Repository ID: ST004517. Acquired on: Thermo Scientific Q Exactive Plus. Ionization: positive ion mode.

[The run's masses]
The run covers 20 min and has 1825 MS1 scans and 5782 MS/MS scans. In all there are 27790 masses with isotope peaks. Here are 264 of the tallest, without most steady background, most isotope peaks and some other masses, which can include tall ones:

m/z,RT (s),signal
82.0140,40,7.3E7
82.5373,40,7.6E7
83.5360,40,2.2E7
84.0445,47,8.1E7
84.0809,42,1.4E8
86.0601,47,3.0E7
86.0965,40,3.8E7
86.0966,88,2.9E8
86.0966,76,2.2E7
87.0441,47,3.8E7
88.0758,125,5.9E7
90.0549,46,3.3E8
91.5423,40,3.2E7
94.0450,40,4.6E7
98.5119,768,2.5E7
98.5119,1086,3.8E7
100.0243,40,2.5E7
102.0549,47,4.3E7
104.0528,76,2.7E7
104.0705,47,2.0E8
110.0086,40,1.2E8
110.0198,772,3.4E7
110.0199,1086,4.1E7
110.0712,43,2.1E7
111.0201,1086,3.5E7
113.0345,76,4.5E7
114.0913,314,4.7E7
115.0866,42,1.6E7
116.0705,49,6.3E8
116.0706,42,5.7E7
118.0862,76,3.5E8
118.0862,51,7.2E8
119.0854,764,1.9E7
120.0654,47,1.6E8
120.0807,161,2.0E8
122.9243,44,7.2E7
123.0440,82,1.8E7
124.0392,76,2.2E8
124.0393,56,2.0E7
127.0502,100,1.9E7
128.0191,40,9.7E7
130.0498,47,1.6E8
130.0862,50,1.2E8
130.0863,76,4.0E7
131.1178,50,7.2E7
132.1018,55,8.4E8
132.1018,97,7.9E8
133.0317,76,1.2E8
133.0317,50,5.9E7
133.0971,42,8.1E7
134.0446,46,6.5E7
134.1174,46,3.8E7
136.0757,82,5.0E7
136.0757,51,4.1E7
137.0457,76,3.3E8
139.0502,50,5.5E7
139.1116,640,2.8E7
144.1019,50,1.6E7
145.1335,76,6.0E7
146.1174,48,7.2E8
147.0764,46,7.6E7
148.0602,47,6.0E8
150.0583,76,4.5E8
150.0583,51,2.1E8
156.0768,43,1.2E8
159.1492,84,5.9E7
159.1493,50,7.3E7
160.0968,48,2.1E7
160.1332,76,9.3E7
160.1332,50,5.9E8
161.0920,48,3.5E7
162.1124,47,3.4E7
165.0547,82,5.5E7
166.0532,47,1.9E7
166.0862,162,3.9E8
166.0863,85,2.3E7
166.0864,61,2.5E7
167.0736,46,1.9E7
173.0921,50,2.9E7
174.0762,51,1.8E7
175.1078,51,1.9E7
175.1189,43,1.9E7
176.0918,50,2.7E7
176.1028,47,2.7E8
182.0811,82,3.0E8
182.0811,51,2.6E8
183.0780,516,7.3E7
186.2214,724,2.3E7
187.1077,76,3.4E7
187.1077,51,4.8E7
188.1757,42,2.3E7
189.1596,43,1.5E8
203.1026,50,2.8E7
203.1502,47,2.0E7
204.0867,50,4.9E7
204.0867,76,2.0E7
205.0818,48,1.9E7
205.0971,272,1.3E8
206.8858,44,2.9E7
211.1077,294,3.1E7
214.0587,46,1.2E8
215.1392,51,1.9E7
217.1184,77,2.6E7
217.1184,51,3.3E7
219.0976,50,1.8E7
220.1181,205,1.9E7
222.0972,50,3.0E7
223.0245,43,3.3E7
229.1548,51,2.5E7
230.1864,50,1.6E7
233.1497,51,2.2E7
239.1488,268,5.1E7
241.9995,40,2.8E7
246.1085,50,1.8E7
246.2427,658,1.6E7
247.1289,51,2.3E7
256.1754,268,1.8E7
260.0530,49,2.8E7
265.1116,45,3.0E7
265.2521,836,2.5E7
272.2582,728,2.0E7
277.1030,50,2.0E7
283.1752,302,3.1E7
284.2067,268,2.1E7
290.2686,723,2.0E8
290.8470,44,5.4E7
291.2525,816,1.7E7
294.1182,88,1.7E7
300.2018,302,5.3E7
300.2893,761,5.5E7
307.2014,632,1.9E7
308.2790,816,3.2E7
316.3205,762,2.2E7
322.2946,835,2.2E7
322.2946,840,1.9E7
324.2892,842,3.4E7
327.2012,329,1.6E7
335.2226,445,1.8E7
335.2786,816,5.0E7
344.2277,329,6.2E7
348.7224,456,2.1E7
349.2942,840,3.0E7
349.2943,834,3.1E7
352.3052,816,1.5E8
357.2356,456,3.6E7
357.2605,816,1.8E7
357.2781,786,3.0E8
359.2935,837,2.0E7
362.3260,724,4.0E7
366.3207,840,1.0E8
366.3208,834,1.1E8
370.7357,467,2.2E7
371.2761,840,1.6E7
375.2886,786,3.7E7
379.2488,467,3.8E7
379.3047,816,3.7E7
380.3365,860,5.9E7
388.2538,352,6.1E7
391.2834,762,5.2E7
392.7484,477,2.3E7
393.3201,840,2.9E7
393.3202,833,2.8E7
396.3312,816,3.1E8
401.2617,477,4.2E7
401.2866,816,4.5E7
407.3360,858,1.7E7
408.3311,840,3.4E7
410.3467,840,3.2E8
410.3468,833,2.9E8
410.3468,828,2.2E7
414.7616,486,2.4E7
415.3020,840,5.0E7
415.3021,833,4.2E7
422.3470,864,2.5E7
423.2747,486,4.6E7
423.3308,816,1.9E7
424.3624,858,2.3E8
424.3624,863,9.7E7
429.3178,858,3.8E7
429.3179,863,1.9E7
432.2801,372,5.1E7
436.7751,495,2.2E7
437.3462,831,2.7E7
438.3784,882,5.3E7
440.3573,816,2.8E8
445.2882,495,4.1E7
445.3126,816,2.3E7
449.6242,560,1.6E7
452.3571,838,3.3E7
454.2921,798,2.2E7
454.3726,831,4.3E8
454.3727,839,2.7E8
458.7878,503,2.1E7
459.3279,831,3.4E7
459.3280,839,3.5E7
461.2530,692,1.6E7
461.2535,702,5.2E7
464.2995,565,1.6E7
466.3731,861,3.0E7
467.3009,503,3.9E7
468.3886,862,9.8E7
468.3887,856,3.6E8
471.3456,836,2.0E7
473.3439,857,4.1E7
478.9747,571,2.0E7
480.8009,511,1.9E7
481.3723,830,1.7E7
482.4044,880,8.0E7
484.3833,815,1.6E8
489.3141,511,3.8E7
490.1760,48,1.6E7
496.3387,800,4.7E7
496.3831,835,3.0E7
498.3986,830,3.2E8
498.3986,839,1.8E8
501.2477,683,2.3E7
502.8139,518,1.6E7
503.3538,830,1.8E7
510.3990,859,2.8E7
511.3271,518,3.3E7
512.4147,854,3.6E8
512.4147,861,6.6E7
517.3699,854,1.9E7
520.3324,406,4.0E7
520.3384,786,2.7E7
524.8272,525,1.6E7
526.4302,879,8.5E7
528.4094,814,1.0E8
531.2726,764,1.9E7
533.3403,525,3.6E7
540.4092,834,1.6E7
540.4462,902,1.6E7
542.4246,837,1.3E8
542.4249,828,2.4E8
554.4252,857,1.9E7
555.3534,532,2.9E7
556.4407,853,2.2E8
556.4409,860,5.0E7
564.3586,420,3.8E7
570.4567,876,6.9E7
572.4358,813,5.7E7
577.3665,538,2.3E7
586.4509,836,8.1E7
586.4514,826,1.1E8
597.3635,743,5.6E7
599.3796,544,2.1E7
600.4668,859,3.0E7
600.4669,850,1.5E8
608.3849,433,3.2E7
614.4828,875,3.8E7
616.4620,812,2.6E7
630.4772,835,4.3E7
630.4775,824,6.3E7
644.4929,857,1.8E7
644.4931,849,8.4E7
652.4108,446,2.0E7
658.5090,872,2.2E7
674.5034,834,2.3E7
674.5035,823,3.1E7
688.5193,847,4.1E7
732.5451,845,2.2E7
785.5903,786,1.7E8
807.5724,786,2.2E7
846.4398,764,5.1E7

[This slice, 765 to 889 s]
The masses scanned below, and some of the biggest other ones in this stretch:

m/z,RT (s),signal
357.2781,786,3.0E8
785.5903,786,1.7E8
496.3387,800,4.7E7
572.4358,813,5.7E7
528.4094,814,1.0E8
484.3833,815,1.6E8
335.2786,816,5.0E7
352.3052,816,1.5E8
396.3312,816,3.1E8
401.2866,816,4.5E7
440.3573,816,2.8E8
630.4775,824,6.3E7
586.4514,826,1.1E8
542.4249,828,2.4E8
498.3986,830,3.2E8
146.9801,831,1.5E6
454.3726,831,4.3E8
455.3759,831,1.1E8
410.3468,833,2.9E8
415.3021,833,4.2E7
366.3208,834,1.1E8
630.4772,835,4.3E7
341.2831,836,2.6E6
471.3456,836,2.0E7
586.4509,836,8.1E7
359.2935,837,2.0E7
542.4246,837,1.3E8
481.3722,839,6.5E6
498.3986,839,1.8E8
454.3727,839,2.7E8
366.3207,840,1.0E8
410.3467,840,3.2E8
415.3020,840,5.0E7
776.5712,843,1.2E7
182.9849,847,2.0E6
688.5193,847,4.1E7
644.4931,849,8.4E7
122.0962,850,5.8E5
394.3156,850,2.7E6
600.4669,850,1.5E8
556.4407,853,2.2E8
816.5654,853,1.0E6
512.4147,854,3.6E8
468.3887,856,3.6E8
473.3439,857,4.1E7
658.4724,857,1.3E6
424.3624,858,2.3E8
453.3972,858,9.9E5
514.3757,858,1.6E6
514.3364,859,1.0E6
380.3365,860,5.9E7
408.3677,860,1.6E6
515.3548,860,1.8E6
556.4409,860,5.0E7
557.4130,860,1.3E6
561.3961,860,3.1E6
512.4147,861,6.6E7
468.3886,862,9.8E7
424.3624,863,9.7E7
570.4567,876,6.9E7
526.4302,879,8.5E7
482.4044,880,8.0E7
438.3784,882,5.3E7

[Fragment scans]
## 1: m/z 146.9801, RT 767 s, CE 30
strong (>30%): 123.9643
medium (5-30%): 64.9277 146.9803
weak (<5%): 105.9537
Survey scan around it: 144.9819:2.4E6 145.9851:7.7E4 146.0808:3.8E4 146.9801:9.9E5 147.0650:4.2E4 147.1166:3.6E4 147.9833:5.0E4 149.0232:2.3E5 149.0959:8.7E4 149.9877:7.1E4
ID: Probably not a sample metabolite as such: magnesium adduct ion, MgC2H4N2O2Cl+.

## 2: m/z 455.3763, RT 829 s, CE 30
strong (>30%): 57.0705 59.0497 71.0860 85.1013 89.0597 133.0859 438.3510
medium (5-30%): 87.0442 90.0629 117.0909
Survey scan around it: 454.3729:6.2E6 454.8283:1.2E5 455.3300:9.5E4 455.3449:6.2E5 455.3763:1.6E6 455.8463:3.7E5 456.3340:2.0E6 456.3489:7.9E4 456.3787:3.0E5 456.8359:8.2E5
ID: Likely formula C23H48O7 ([M+NH4]+, ion C23H52NO7+). What was isolated is the M+1 isotope of that ion.

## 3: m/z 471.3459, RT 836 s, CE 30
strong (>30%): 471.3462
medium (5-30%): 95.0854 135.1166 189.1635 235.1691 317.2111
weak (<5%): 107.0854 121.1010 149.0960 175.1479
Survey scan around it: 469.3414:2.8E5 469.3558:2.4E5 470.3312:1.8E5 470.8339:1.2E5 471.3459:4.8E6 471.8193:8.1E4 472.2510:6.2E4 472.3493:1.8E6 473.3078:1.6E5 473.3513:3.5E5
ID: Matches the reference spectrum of enoxolone. Formula C30H46O4, ion [M+H]+, structure C1CC2(C)CCC(C)(C(=O)O)CC2C2=CC(=O)C3C4(C)CCC(O)C(C)(C)C4CCC3(C)C12C. Could also be CC1(C(=O)O)CCC2(C)CCC3(C)C(=C2C1)CC(=O)C1C2(C)CCC(O)C(C)(C)C2CCC13C.
Annotated peaks: 471.3462 precursor; 317.2111 C20H29O3+; 235.1691 C15H23O2+; 189.1635 C14H21+; 175.1479 C13H19+; 149.0960 C10H13O+; 135.1166 C10H15+; 121.1010 C9H13+; 107.0854 C8H11+; 95.0854 C7H11+

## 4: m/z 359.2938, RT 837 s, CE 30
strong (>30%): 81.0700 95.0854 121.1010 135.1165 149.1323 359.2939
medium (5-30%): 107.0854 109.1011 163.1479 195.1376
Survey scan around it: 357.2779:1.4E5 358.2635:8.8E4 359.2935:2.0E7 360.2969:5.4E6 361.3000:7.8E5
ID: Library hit: Lithocholic acid; C24H40O3; [M+H-H2O]+; CC(CCC(=O)O)C1CCC2C3CCC4CC(O)CCC4(C)C3CCC12C.
Annotated peaks: 359.2939 precursor; 195.1376 C12H19O2+; 163.1479 C12H19+; 149.1323 C11H17+; 135.1165 C10H15+; 121.1010 C9H13+; 109.1011 C8H13+; 107.0854 C8H11+; 95.0854 C7H11+; 81.0700 C6H9+

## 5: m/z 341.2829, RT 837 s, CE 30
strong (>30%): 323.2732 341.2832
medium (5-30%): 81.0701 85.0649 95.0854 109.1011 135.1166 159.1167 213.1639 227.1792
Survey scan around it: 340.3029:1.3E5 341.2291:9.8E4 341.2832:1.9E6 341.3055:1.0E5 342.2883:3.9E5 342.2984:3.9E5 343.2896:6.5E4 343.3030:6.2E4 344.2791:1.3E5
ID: Comes out with scan 4, and the two masses fit one molecule, C24H40O3, as [M+H-H2O]+ there and [M+H-2H2O]+ here. So this ion is probably C24H37O+.
Annotated peaks: 341.2832 precursor; 323.2732 C24H35+; 227.1792 C17H23+; 213.1639 C16H21+; 159.1167 C12H15+; 135.1166 C10H15+; 109.1011 C8H13+; 95.0854 C7H11+; 85.0649 C5H9O+; 81.0701 C6H9+

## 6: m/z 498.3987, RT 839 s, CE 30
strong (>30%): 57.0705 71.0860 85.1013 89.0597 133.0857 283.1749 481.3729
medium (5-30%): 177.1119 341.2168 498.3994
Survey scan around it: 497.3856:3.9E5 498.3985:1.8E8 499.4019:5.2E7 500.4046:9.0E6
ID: Tentatively CCCCCCCCCCCOCCOCCOCCOCCOCCOCCOCCO or a related isomer (C25H52O8, [M+NH4]+).
Annotated peaks: 498.3994 precursor; 481.3729 C25H53O8+; 341.2168 C15H33O8+; 283.1749 C12H27O7+; 177.1119 C8H17O4+; 89.0597 C4H9O2+; 85.1013 C6H13+; 71.0860 C5H11+; 57.0705 C4H9+

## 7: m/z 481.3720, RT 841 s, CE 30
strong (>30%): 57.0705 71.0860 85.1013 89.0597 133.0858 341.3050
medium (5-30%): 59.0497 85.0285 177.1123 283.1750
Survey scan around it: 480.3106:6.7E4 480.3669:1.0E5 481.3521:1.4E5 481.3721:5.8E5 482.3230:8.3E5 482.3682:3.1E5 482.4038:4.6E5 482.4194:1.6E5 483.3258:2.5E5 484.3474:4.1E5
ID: Appears at about the same time as scan 6, and the two masses fit one molecule, C25H52O8, as [M+NH4]+ there and [M+H]+ here. So this ion is probably C25H53O8+.
Annotated peaks: 283.1750 C12H27O7+; 177.1123 C8H17O4+; 89.0597 C4H9O2+; 85.1013 C6H13+; 85.0285 C4H5O2+; 71.0860 C5H11+; 59.0497 C3H7O+; 57.0705 C4H9+

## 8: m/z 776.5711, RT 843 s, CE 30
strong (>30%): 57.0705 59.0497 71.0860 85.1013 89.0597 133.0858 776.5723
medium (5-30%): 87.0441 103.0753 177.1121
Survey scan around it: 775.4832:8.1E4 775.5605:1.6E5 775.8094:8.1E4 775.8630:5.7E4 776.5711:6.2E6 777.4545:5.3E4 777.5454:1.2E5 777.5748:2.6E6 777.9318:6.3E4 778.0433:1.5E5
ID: Likely formula C38H78O14 ([M+NH4]+, ion C38H82NO14+). Likely class: Organooxygen compounds.
Annotated peaks: 776.5723 precursor; 177.1121 C8H17O4+; 103.0753 C5H11O2+; 89.0597 C4H9O2+; 87.0441 C4H7O2+; 85.1013 C6H13+; 71.0860 C5H11+; 59.0497 C3H7O+; 57.0705 C4H9+
Candidates for C38H78O14 [M+NH4]+, with the chance of each: CCCCCCCCCCCCOCCOCCOCCOCCOCCOCCOCCOCCOCCOCCOCCOCCOCCO: 47%; other: 53%

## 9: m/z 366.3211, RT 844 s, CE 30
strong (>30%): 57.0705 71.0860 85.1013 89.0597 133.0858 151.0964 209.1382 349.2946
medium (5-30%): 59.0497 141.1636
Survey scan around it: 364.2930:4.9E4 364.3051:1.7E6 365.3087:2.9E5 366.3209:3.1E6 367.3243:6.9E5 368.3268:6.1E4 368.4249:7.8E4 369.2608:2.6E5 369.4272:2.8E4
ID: Likely formula C19H40O5 ([M+NH4]+, ion C19H44NO5+).
Annotated peaks: 349.2946 C19H41O5+; 209.1382 C9H21O5+; 151.0964 C6H15O4+; 141.1636 C10H21+; 85.1013 C6H13+; 71.0860 C5H11+; 59.0497 C3H7O+; 57.0705 C4H9+

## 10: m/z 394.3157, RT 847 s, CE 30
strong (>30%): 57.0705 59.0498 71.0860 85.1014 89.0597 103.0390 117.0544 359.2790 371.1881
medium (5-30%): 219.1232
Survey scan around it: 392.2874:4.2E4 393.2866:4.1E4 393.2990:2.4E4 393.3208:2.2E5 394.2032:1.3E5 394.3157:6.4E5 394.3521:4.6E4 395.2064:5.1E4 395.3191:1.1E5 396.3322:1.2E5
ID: Ion formula C20H44NO6+; adduct and structure open. May be an in-source fragment.
Annotated peaks: 359.2790 C20H39O5+; 117.0544 C5H9O3+; 103.0390 C4H7O3+; 89.0597 C4H9O2+; 85.1014 C6H13+; 71.0860 C5H11+; 59.0498 C3H7O+; 57.0705 C4H9+

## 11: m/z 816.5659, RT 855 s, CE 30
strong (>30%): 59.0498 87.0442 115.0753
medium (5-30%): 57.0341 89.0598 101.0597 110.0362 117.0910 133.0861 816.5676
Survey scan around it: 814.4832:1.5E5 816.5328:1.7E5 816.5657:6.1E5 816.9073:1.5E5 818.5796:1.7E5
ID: Ion formula probably C40H82NO15+. The call may need more than this one scan.
Annotated peaks: 816.5676 precursor; 117.0910 C6H13O2+; 115.0753 C6H11O2+; 110.0362 C6H6O2+•; 101.0597 C5H9O2+; 89.0598 C4H9O2+; 87.0442 C4H7O2+; 59.0498 C3H7O+; 57.0341 C3H5O+
Candidates for C40H78O15 [M+NH4]+, with the chance of each: CCCCCCCC(=O)OCCOCCOCCOCCOCCOCCOCCOCCOCCOCCOCCOCCOC(=O)CCCCCCC: 23%; CCCCCCCCCC(=O)OCCOCCOCCOCCOCCOCCOCCOCCOCCOCCOCCOCCOC(=O)CCCCC: 6%; CCCCC(CC)C(=O)OCCOCCOCCOCCOCCOCCOCCOCCOCCOCCOCCOCCOC(=O)C(CC)CCCC: 6%; CCCCCCCC(=O)OCCOCCOCCOCCOCCOCCOCCOCCOCCOCCOCCOCCOC(=O)C(CC)CCCC: 5%; other: 60%

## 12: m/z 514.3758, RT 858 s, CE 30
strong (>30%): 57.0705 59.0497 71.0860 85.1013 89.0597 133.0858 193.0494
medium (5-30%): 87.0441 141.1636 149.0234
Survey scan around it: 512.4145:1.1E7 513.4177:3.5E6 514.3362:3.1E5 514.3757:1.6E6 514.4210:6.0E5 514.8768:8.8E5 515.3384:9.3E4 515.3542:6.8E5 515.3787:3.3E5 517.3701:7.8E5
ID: By mass alone: 141.1636 C10H21+, 89.0597 C4H9O2+, 87.0441 C4H7O2+, 85.1013 C6H13+, 71.0860 C5H11+, 59.0497 C3H7O+, 57.0705 C4H9+. No confident formula. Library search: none. The spectrum may be mixed.

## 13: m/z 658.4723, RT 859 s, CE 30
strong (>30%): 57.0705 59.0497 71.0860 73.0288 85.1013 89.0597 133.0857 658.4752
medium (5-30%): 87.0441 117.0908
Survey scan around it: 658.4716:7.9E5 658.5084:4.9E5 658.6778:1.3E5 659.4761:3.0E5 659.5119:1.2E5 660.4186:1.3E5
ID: Likely formula C32H64O12 ([M+NH4]+, ion C32H68NO12+).
Annotated peaks: 658.4752 precursor; 117.0908 C6H13O2+; 89.0597 C4H9O2+; 87.0441 C4H7O2+; 85.1013 C6H13+; 73.0288 C3H5O2+; 71.0860 C5H11+; 59.0497 C3H7O+; 57.0705 C4H9+

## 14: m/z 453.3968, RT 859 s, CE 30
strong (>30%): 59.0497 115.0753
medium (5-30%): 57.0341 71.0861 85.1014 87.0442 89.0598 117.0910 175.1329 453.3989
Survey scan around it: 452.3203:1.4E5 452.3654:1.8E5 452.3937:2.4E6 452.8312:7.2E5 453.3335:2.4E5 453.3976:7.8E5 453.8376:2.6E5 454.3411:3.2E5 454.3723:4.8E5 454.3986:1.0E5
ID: By mass alone: 117.0910 C6H13O2+, 115.0753 C6H11O2+, 89.0598 C4H9O2+, 87.0442 C4H7O2+, 85.1014 C6H13+, 71.0861 C5H11+, 59.0497 C3H7O+, 57.0341 C3H5O+. No confident formula. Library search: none. The spectrum may be mixed.

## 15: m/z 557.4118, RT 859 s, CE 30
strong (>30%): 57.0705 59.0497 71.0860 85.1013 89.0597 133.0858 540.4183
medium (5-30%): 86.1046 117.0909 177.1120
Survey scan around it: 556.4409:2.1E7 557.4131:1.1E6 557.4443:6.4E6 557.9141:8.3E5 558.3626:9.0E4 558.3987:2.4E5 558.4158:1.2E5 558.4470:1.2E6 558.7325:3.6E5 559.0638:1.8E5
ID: By mass alone: 117.0909 C6H13O2+, 89.0597 C4H9O2+, 85.1013 C6H13+, 71.0860 C5H11+, 59.0497 C3H7O+, 57.0705 C4H9+. No confident formula. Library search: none. The spectrum may be mixed.

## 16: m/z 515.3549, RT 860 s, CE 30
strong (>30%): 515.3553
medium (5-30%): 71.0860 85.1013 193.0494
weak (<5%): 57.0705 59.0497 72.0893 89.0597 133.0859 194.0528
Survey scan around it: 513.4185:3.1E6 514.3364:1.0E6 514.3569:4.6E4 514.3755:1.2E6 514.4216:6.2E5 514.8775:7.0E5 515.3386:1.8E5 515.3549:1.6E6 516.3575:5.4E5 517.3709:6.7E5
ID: By mass alone: 89.0597 C4H9O2+, 85.1013 C6H13+, 71.0860 C5H11+, 59.0497 C3H7O+, 57.0705 C4H9+. No confident formula. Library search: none.

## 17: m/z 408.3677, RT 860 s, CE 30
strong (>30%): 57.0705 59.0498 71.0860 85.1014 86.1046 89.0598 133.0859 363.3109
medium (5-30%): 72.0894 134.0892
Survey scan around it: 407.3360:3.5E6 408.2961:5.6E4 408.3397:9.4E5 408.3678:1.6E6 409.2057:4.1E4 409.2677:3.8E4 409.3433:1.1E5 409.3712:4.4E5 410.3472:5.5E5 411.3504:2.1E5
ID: Tentatively 2-[2-[2-(2-tetradecoxyethoxy)ethoxy]ethoxy]ethanol, CCCCCCCCCCCCCCOCCOCCOCCOCCO or a related isomer (C22H46O5, [M+NH4]+).
Annotated peaks: 363.3109 C20H43O5+; 85.1014 C6H13+; 71.0860 C5H11+; 59.0498 C3H7O+; 57.0705 C4H9+
Candidates for C22H46O5 [M+NH4]+, with the chance of each: 2-[2-[2-(2-tetradecoxyethoxy)ethoxy]ethoxy]ethanol, CCCCCCCCCCCCCCOCCOCCOCCOCCO: 38%; 1-[2-[2-[2-(2-methoxyethoxy)ethoxy]ethoxy]ethoxy]tridecane, CCCCCCCCCCCCCOCCOCCOCCOCCOC: 4%; other: 58%

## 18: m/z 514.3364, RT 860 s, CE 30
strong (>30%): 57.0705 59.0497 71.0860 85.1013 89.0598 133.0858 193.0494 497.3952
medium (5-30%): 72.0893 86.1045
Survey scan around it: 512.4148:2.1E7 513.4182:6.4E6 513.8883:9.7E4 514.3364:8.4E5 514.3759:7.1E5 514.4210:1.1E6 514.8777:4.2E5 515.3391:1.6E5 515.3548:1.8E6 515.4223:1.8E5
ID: Tentative formulas, best first: C27H48NO8+ 0.65. Under C27H48NO8+: assigned ions: 193.0494 C10H9O4+, 85.1013 C6H13+, 71.0860 C5H11+, 59.0497 C3H7O+, 57.0705 C4H9+. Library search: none. The spectrum may be mixed.

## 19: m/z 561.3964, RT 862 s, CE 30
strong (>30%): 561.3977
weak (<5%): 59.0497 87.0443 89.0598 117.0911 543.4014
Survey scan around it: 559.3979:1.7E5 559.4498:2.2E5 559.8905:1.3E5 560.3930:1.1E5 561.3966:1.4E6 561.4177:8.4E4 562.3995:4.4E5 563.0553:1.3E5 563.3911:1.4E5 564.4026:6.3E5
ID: Tentatively CCCCCCCCCCOCC(C)OCC(C)OCCOCCOCCOCCOCCOCCO or a related isomer (C28H58O9, [M+Na]+). Another ion of the same compound would help confirm this.
Annotated peaks: 561.3977 precursor; 117.0911 C6H13O2+; 89.0598 C4H9O2+; 87.0443 C4H7O2+; 59.0497 C3H7O+

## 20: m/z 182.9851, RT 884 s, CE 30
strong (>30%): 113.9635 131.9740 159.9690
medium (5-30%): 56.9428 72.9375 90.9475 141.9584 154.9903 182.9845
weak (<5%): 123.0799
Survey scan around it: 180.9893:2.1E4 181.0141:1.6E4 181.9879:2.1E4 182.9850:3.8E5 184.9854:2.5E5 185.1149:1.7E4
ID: Likely inorganic or metal-containing ion.

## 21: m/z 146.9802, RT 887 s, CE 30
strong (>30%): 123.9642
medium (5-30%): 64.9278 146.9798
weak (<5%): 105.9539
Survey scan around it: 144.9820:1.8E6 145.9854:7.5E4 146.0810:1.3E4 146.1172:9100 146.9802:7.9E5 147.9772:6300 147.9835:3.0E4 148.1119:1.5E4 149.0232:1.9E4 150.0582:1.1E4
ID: Probably not a sample metabolite as such: magnesium adduct ion, MgC2H4N2O2Cl+.

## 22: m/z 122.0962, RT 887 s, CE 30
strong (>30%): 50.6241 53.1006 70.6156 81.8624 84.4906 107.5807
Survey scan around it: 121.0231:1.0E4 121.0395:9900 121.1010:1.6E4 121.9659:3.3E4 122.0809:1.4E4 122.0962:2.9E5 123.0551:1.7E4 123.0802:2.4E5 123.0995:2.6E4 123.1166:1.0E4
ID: Ion formula probably C8H12N+. This scan alone may not settle the call. Much of the strong signal is not assigned to this ion.

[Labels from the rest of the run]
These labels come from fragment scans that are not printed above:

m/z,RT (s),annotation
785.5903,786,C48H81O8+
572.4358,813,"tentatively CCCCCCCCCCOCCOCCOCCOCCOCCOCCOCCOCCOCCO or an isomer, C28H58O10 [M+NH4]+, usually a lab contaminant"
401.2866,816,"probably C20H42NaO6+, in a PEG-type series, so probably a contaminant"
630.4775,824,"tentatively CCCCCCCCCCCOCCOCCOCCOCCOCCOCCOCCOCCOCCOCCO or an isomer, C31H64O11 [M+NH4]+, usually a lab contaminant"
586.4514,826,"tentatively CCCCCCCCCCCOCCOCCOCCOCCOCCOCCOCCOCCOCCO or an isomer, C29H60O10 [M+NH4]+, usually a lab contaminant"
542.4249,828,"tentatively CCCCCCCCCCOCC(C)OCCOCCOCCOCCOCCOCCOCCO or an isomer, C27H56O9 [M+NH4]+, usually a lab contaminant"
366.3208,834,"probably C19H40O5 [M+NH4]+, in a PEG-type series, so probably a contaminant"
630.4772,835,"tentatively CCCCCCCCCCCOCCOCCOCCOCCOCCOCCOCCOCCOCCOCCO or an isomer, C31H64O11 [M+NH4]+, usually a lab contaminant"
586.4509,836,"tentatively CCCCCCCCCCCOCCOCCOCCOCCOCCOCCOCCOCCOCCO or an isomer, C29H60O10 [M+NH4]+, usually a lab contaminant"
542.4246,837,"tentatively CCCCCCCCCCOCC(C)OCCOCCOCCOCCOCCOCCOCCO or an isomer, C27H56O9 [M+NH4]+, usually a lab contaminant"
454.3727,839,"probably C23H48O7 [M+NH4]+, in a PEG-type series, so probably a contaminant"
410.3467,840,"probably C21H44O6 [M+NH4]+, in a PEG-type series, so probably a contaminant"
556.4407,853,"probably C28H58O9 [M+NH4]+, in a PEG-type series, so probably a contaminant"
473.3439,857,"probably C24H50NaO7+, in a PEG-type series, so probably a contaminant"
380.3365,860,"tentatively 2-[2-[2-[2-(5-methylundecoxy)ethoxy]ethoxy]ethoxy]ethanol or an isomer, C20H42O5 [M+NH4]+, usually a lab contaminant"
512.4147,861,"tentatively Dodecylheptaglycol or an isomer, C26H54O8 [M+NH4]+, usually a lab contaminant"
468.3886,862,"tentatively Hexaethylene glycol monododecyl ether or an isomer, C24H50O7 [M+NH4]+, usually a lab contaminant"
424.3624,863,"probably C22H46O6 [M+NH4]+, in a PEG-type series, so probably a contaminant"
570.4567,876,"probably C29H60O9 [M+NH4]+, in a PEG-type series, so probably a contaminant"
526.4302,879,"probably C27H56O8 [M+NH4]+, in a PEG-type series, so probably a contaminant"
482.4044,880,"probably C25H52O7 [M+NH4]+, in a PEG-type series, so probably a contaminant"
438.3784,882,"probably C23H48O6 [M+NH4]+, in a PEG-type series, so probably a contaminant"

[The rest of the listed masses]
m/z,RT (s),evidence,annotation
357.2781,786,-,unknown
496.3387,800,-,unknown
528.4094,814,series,"probably a PEG-type polymer or detergent, one of a series 44.026 Da apart in neutral mass"
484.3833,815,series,"probably a PEG-type polymer or detergent, one of a series 44.026 Da apart in neutral mass"
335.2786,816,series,"probably a PEG-type polymer or detergent, one of a series 44.026 Da apart in neutral mass"
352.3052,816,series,"probably a PEG-type polymer or detergent, one of a series 44.026 Da apart in neutral mass"
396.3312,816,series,"probably a PEG-type polymer or detergent, one of a series 44.026 Da apart in neutral mass"
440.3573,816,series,"probably a PEG-type polymer or detergent, one of a series 44.026 Da apart in neutral mass"
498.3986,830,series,"probably a PEG-type polymer or detergent, one of a series 44.026 Da apart in neutral mass"
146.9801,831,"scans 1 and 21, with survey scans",probably an isotope peak of 144.9819
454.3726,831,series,"probably a PEG-type polymer or detergent, one of a series 44.026 Da apart in neutral mass"
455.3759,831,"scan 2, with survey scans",probably an isotope peak of 454.3726
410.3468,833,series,"probably a PEG-type polymer or detergent, one of a series 44.026 Da apart in neutral mass"
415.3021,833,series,"probably a PEG-type polymer or detergent, one of a series 44.026 Da apart in neutral mass"
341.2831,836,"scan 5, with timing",probably [M+H-2H2O]+ of the molecule that gives 359.2935 (putatively Lithocholic acid)
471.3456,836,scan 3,"putatively enoxolone or an isomer, C30H46O4 [M+H]+"
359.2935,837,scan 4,"putatively Lithocholic acid, C24H40O3 [M+H-H2O]+"
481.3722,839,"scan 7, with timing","probably [M+H]+ of the molecule that gives 498.3986 (tentatively CCCCCCCCCCCOCCOCCOCCOCCOCCOCCOCCO or an isomer), usually a lab contaminant"
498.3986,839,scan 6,"tentatively CCCCCCCCCCCOCCOCCOCCOCCOCCOCCOCCO or an isomer, C25H52O8 [M+NH4]+, usually a lab contaminant"
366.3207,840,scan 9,"probably C19H40O5 [M+NH4]+, in a PEG-type series, so probably a contaminant"
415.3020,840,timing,"probably [M+Na]+ of the molecule that gives 410.3467 (C21H44O6), in a PEG-type series, so probably a contaminant"
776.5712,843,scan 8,"probably C38H78O14 [M+NH4]+, in a PEG-type series, so probably a contaminant"
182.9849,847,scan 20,probably an inorganic or metal-containing ion
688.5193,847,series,"probably a PEG-type polymer or detergent, one of a series 44.026 Da apart in neutral mass"
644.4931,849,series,"probably a PEG-type polymer or detergent, one of a series 44.026 Da apart in neutral mass"
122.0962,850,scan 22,tentatively C8H12N+ (the spectrum may be mixed)
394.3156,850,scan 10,"C20H44NO6+, in a PEG-type series, so probably a contaminant"
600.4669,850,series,"probably a PEG-type polymer or detergent, one of a series 44.026 Da apart in neutral mass"
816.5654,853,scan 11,tentatively C40H82NO15+
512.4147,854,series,"probably a PEG-type polymer or detergent, one of a series 44.026 Da apart in neutral mass"
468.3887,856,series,"probably a PEG-type polymer or detergent, one of a series 44.026 Da apart in neutral mass"
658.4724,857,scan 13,probably C32H64O12 [M+NH4]+
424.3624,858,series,"probably a PEG-type polymer or detergent, one of a series 44.026 Da apart in neutral mass"
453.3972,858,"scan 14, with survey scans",probably an isotope peak of 452.3936
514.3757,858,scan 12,unknown
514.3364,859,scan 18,unknown
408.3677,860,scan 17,"tentatively 2-[2-[2-(2-tetradecoxyethoxy)ethoxy]ethoxy]ethanol or an isomer, C22H46O5 [M+NH4]+, usually a lab contaminant"
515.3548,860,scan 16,unknown
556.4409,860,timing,"probably [M+NH4]+ of the molecule that gives 561.3961 (tentatively CCCCCCCCCCOCC(C)OCC(C)OCCOCCOCCOCCOCCOCCO or an isomer), usually a lab contaminant"
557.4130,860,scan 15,unknown
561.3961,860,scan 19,"tentatively CCCCCCCCCCOCC(C)OCC(C)OCCOCCOCCOCCOCCOCCO or an isomer, C28H58O9 [M+Na]+, usually a lab contaminant"

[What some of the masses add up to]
- At 837 s, 2 masses probably come from one molecule, putatively Lithocholic acid (C24H40O3): 359.2935 [M+H-H2O]+ and 341.2831 [M+H-2H2O]+.
- At 839 s, 2 masses probably come from one molecule, tentatively CCCCCCCCCCCOCCOCCOCCOCCOCCOCCOCCO or an isomer (C25H52O8), usually a lab contaminant: 498.3986 [M+NH4]+ and 481.3722 [M+H]+.
- At 840 s, 2 masses probably come from one molecule, C21H44O6, in a PEG-type series, so probably a contaminant: 410.3467 [M+NH4]+ and 415.3020 [M+Na]+.
- At 860 s, 2 masses probably come from one molecule, tentatively CCCCCCCCCCOCC(C)OCC(C)OCCOCCOCCOCCOCCOCCO or an isomer (C28H58O9), usually a lab contaminant: 561.3961 [M+Na]+ and 556.4409 [M+NH4]+.